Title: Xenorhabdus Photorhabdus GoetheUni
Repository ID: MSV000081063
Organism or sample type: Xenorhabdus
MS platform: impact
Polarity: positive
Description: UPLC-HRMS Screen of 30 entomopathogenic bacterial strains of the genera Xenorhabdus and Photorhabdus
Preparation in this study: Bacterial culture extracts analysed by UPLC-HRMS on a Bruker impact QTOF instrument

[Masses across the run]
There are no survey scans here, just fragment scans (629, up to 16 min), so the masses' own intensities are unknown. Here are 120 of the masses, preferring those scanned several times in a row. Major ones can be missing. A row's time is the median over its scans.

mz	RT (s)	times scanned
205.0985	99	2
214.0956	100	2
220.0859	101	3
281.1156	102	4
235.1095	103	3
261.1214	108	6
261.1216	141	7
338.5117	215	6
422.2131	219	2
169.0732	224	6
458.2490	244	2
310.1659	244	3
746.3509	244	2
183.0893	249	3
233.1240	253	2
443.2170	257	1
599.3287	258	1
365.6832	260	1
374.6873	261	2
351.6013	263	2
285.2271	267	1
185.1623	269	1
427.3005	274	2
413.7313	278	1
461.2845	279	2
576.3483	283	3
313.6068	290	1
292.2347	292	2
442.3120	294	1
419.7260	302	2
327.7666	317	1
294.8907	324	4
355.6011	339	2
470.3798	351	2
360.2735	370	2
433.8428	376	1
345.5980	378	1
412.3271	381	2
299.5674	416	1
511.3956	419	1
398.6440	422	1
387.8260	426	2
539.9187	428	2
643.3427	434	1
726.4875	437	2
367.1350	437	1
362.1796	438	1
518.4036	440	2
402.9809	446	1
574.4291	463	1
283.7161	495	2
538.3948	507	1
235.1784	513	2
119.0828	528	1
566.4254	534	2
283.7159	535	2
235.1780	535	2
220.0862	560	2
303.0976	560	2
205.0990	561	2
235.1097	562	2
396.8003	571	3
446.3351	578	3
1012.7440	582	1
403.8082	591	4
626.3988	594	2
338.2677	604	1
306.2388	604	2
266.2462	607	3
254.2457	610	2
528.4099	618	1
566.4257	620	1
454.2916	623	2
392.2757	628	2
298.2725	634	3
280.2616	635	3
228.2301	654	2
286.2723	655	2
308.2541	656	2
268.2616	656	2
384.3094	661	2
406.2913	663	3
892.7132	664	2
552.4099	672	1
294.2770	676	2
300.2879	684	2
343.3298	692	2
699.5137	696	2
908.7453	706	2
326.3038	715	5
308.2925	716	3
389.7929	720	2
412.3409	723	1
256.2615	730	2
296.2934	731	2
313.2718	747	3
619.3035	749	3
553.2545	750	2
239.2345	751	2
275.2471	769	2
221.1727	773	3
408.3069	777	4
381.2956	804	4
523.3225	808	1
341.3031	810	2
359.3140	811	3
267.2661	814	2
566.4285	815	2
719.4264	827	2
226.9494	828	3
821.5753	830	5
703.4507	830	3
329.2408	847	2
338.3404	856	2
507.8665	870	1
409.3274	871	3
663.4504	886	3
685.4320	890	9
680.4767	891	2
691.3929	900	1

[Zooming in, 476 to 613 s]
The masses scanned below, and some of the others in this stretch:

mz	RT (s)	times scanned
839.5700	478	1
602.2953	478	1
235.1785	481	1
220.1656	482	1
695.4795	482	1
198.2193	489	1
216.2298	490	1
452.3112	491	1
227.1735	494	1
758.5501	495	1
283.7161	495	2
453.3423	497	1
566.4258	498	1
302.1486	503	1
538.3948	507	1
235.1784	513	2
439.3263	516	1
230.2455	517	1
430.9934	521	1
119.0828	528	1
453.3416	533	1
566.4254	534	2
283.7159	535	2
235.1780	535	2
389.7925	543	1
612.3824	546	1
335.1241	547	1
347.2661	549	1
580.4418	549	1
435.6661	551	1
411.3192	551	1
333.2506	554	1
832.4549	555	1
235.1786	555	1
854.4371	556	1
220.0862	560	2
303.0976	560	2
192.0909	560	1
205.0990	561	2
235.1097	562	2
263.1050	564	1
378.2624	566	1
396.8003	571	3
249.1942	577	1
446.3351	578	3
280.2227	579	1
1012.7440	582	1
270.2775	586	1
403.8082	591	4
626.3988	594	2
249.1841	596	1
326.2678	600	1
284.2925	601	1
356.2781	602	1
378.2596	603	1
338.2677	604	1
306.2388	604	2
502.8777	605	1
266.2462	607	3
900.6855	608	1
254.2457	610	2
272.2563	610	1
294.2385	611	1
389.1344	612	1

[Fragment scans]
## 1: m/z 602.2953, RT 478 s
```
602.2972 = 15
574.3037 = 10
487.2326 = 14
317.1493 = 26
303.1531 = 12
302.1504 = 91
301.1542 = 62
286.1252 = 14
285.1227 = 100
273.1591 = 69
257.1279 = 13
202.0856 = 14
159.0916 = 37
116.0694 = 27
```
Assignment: Fragment formulas: 487.2326 C28H31N4O4+, 159.0916 C10H11N2+, 116.0694 C5H10NO2+. C33H40N5O6+; most likely C33H39N5O6 as [M+H]+. No structure assigned.

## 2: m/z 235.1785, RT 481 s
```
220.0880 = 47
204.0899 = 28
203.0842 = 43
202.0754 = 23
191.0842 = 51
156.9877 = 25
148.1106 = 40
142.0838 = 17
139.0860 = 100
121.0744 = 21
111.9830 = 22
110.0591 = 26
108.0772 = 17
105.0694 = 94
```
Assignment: Best ion formula, uncertain: C14H23N2O+. This scan alone may not settle the call. Some main peaks are unassigned, so the spectrum may be mixed.

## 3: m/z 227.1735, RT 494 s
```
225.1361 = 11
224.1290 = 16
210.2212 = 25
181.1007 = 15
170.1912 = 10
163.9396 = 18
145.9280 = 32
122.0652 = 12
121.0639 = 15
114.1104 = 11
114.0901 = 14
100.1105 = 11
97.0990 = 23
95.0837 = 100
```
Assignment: Best ion formula, uncertain: C12H23N2O2+. The call may need more than this one scan.

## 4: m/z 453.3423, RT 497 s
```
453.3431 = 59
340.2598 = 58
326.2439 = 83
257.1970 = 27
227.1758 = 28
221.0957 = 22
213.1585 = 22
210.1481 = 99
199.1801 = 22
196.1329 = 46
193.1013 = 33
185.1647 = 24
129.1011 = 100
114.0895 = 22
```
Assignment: Formula candidates: C24H45N4O4+ 0.14. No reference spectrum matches.

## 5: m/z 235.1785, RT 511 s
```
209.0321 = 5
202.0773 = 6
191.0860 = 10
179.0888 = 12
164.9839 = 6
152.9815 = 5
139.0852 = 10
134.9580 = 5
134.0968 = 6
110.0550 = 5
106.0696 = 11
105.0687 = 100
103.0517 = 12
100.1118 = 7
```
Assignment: Small ions: 100.1118 C6H14N+. Formula candidates: C14H23N2O+ 0.26. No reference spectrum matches.

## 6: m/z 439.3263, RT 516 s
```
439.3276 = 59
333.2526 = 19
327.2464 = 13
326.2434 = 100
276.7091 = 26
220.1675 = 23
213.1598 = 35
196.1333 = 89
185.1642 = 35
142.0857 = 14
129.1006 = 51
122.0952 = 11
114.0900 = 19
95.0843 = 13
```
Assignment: Formula candidates: C23H43N4O4+ 0.18. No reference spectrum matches.

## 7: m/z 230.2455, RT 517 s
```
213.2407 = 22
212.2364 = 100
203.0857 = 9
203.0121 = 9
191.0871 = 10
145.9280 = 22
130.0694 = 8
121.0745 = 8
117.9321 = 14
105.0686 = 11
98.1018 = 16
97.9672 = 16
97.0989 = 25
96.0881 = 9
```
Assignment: Assigned product ions: 212.2364 C14H30N+, 97.0989 C7H13+. Best ion formula, uncertain: C14H32NO+.

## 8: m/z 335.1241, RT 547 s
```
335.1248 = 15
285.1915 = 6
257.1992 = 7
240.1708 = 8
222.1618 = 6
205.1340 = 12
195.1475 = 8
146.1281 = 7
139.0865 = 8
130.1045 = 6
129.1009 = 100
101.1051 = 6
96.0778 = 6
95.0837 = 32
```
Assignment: Small ions: 146.1281 C6H16N3O+, 101.1051 C5H13N2+. Formula: undetermined. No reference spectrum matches.

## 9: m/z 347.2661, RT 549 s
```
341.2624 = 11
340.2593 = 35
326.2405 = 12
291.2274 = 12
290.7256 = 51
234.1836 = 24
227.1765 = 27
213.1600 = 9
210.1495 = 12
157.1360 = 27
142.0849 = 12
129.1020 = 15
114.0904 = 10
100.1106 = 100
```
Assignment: Small ions: 100.1106 C6H14N+. Formula: undetermined. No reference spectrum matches.

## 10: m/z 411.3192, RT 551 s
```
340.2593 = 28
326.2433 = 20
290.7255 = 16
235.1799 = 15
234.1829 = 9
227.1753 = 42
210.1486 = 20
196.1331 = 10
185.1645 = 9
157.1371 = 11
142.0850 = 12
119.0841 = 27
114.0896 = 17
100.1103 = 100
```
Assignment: Formula candidates: C23H43N2O4+ 0.55. Top candidate: [M+H]+ of C23H42N2O4. Under C23H43N2O4+: assigned ions: 340.2593 C23H34NO+, 227.1753 C12H23N2O2+, 100.1103 C6H14N+. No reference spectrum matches.

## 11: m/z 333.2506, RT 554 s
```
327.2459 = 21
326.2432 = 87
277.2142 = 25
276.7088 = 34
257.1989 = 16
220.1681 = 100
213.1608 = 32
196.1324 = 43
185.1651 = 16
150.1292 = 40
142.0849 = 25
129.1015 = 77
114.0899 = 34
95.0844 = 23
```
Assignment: Formula: undetermined. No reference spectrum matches.

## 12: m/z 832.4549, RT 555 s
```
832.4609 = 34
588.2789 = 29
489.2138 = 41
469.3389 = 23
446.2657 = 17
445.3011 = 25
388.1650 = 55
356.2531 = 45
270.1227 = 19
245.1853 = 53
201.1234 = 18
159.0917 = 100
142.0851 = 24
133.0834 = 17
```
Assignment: Fragments: 588.2789 C32H38N5O6+, 159.0917 C10H11N2+, 142.0851 C7H12NO2+. Best ion formula, uncertain: C44H62N7O9+.

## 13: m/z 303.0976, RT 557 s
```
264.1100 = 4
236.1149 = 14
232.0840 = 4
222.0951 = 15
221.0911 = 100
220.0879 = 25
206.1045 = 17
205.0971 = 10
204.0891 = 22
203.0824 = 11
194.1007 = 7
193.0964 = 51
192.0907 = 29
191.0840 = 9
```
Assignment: Composition C18H16NaO3+; not identified further. This ion alone may not settle the call.

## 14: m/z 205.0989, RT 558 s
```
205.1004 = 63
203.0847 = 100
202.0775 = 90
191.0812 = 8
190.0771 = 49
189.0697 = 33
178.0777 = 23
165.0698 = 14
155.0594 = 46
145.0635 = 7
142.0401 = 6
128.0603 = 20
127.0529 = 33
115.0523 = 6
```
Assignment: Precursor loses C6H6 to 127.0529. Assigned product ions: 189.0697 C15H9+, 165.0698 C13H9+, 127.0529 C10H7+. Best ion formula, uncertain: C16H13+.

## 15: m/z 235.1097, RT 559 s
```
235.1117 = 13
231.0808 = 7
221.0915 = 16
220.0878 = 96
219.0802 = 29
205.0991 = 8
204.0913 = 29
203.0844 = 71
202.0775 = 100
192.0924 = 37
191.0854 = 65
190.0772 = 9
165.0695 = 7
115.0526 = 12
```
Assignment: Fragment formulas: 219.0802 C16H11O+, 205.0991 C16H13+, 203.0844 C16H11+, 191.0854 C15H11+, 165.0695 C13H9+, 115.0526 C9H7+. Composition C17H15O+; not identified further.

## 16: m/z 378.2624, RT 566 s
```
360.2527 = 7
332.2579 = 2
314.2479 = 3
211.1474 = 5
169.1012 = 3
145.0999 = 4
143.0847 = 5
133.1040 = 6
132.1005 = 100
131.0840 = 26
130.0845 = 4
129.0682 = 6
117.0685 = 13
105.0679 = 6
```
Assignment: Composition C22H36NO4+; not identified further.

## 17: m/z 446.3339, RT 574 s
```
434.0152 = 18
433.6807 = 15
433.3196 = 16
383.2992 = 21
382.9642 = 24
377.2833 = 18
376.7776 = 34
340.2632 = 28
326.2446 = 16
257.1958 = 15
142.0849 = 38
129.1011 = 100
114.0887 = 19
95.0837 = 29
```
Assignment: Formula: undetermined. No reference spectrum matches.

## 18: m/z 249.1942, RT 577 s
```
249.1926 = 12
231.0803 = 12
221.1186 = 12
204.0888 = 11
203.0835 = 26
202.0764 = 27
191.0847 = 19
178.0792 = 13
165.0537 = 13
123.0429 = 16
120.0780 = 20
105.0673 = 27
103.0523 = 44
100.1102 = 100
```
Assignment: Small ions: 100.1102 C6H14N+. Formula candidates: C15H25N2O+ 0.21. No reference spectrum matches.

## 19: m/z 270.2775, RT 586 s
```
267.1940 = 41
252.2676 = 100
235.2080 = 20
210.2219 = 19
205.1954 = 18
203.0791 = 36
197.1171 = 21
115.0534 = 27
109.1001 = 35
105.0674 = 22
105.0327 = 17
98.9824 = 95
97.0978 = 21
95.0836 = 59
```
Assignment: Precursor loses H2O to 252.2676. Assigned ions: 252.2676 C17H34N+, 210.2219 C14H28N+, 109.1001 C8H13+, 95.0836 C7H11+. Best ion formula, uncertain: C17H36NO+. Some main peaks are unassigned, so the spectrum may be mixed.

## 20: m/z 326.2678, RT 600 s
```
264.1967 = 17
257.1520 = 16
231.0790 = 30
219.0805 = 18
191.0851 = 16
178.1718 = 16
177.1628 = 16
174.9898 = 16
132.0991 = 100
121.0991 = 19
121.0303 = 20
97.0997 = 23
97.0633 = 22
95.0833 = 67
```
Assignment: Best ion formula, uncertain: C19H36NO3+.

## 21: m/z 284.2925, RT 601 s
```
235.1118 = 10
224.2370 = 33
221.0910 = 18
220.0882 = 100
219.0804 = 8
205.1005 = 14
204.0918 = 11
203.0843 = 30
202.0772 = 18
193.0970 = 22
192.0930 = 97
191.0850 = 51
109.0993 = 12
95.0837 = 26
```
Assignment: Best ion formula, uncertain: C18H38NO+. This scan alone may not settle the call. Some main peaks are unassigned, so the spectrum may be mixed.

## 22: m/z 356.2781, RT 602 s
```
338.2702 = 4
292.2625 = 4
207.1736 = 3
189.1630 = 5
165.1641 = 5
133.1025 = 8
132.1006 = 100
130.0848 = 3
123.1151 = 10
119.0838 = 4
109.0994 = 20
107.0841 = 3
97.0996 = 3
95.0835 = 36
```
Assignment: Assigned product ions: 132.1006 C6H14NO2+, 109.0994 C8H13+, 95.0835 C7H11+. C20H38NO4+; most likely C20H37NO4 as [M+H]+. No structure assigned. Likely class: Carboxylic acids and derivatives.

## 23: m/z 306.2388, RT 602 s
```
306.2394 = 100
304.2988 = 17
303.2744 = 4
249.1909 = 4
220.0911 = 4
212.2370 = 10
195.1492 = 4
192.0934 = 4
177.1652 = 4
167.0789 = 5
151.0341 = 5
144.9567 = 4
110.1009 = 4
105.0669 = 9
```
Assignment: Best ion formula, uncertain: C17H33NNaO2+. This ion alone may not settle the call.

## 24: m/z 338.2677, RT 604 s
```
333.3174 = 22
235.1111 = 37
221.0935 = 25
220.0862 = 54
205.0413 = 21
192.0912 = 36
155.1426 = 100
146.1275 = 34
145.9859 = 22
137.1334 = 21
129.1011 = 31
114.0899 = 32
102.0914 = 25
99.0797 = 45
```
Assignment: Assigned product ions: 155.1426 C10H19O+, 114.0899 C6H12NO+, 102.0914 C5H12NO+, 99.0797 C6H11O+. Best ion formula, uncertain: C20H36NO3+. Some main peaks are unassigned, so the spectrum may be mixed.

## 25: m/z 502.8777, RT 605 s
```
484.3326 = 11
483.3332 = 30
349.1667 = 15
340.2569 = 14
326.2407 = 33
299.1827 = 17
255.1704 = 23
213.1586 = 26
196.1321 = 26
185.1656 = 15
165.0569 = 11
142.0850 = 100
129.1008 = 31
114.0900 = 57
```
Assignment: Formula: undetermined. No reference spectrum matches.

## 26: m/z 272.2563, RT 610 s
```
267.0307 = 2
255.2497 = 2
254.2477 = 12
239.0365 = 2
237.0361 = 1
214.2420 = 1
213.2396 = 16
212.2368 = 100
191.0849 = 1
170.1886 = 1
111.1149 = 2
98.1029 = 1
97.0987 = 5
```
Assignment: Fragments: 254.2477 C16H32NO+, 212.2368 C14H30N+, 97.0987 C7H13+. C16H34NO2+; most likely C16H33NO2 as [M+H]+. No structure assigned.
Candidates for C16H33NO2 [M+H]+, with the chance of each: 18% N-(3-hydroxytetradecan-2-yl)acetamide, CCCCCCCCCCCC(O)C(C)NC(C)=O; 6% CCCCCCCCCCCC(OC(C)=O)C(C)N (in silico); 3% CC(=O)NCCCCCCCCCCCC(C)(C)O (in silico); 73% something else

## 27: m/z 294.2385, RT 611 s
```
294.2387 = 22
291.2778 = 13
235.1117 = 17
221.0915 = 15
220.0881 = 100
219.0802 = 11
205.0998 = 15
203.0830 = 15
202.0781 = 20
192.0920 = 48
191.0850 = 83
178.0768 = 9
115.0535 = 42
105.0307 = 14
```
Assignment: Comes out with scan 26, and together they fit one molecule, C16H33NO2, as [M+H]+ there and [M+Na]+ here. Going by this scan only: Best ion formula, uncertain: C18H32NO2+. This scan alone may not settle the call. Some main peaks are unassigned, so the spectrum may be mixed.

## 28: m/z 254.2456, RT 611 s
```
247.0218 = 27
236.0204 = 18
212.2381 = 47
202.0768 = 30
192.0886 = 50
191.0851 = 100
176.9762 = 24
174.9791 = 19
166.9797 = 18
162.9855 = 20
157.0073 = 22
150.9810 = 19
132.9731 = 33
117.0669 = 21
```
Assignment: Best ion formula, uncertain: C16H32NO+. This scan alone may not settle the call. Some main peaks are unassigned, so the spectrum may be mixed.

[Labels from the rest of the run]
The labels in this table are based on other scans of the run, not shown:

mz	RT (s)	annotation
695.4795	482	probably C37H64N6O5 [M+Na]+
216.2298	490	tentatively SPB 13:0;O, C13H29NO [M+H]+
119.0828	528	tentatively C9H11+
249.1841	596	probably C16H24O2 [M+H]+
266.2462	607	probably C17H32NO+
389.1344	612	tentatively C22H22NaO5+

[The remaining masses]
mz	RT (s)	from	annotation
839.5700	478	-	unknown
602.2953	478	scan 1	probably C33H39N5O6 [M+H]+
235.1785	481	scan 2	tentatively C14H23N2O+ (the spectrum may be mixed)
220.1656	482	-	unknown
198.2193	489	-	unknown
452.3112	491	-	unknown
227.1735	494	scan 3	tentatively C12H23N2O2+
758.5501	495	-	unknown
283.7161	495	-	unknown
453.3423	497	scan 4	unknown
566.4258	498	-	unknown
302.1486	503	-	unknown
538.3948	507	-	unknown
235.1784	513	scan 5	unknown
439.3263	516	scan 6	unknown
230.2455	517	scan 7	tentatively C14H32NO+
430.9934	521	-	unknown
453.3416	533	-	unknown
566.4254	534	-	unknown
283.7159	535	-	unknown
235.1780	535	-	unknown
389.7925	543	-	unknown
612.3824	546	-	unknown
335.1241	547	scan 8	unknown
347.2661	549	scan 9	unknown
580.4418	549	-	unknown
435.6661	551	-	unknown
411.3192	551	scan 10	unknown
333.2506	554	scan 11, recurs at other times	unknown (perhaps background, or a peak's tail)
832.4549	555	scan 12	tentatively C44H62N7O9+
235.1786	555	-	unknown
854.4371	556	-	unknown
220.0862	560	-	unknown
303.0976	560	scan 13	probably C18H16NaO3+
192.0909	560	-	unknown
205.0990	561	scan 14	tentatively C16H13+
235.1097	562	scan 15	C17H15O+
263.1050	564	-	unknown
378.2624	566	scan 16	C22H36NO4+
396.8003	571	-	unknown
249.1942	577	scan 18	unknown
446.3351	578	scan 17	unknown
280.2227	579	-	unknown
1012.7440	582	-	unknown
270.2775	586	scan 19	tentatively C17H36NO+ (the spectrum may be mixed)
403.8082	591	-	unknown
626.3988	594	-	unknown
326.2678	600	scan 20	tentatively C19H36NO3+
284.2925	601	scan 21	tentatively C18H38NO+ (the spectrum may be mixed)
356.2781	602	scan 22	probably C20H37NO4 [M+H]+
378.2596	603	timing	probably [M+Na]+ of the molecule that gives 356.2781 (C20H37NO4)
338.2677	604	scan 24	tentatively C20H36NO3+ (the spectrum may be mixed)
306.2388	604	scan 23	tentatively C17H33NNaO2+
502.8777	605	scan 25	unknown
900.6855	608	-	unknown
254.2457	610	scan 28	tentatively C16H32NO+ (the spectrum may be mixed)
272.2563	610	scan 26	probably C16H33NO2 [M+H]+
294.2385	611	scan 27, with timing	tentatively C18H32NO2+ (the spectrum may be mixed), though it may just be [M+Na]+ of the molecule that gives 272.2563 (C16H33NO2)

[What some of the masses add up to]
- At 602 s, 2 masses probably come from one molecule, C20H37NO4: 356.2781 [M+H]+ and 378.2596 [M+Na]+.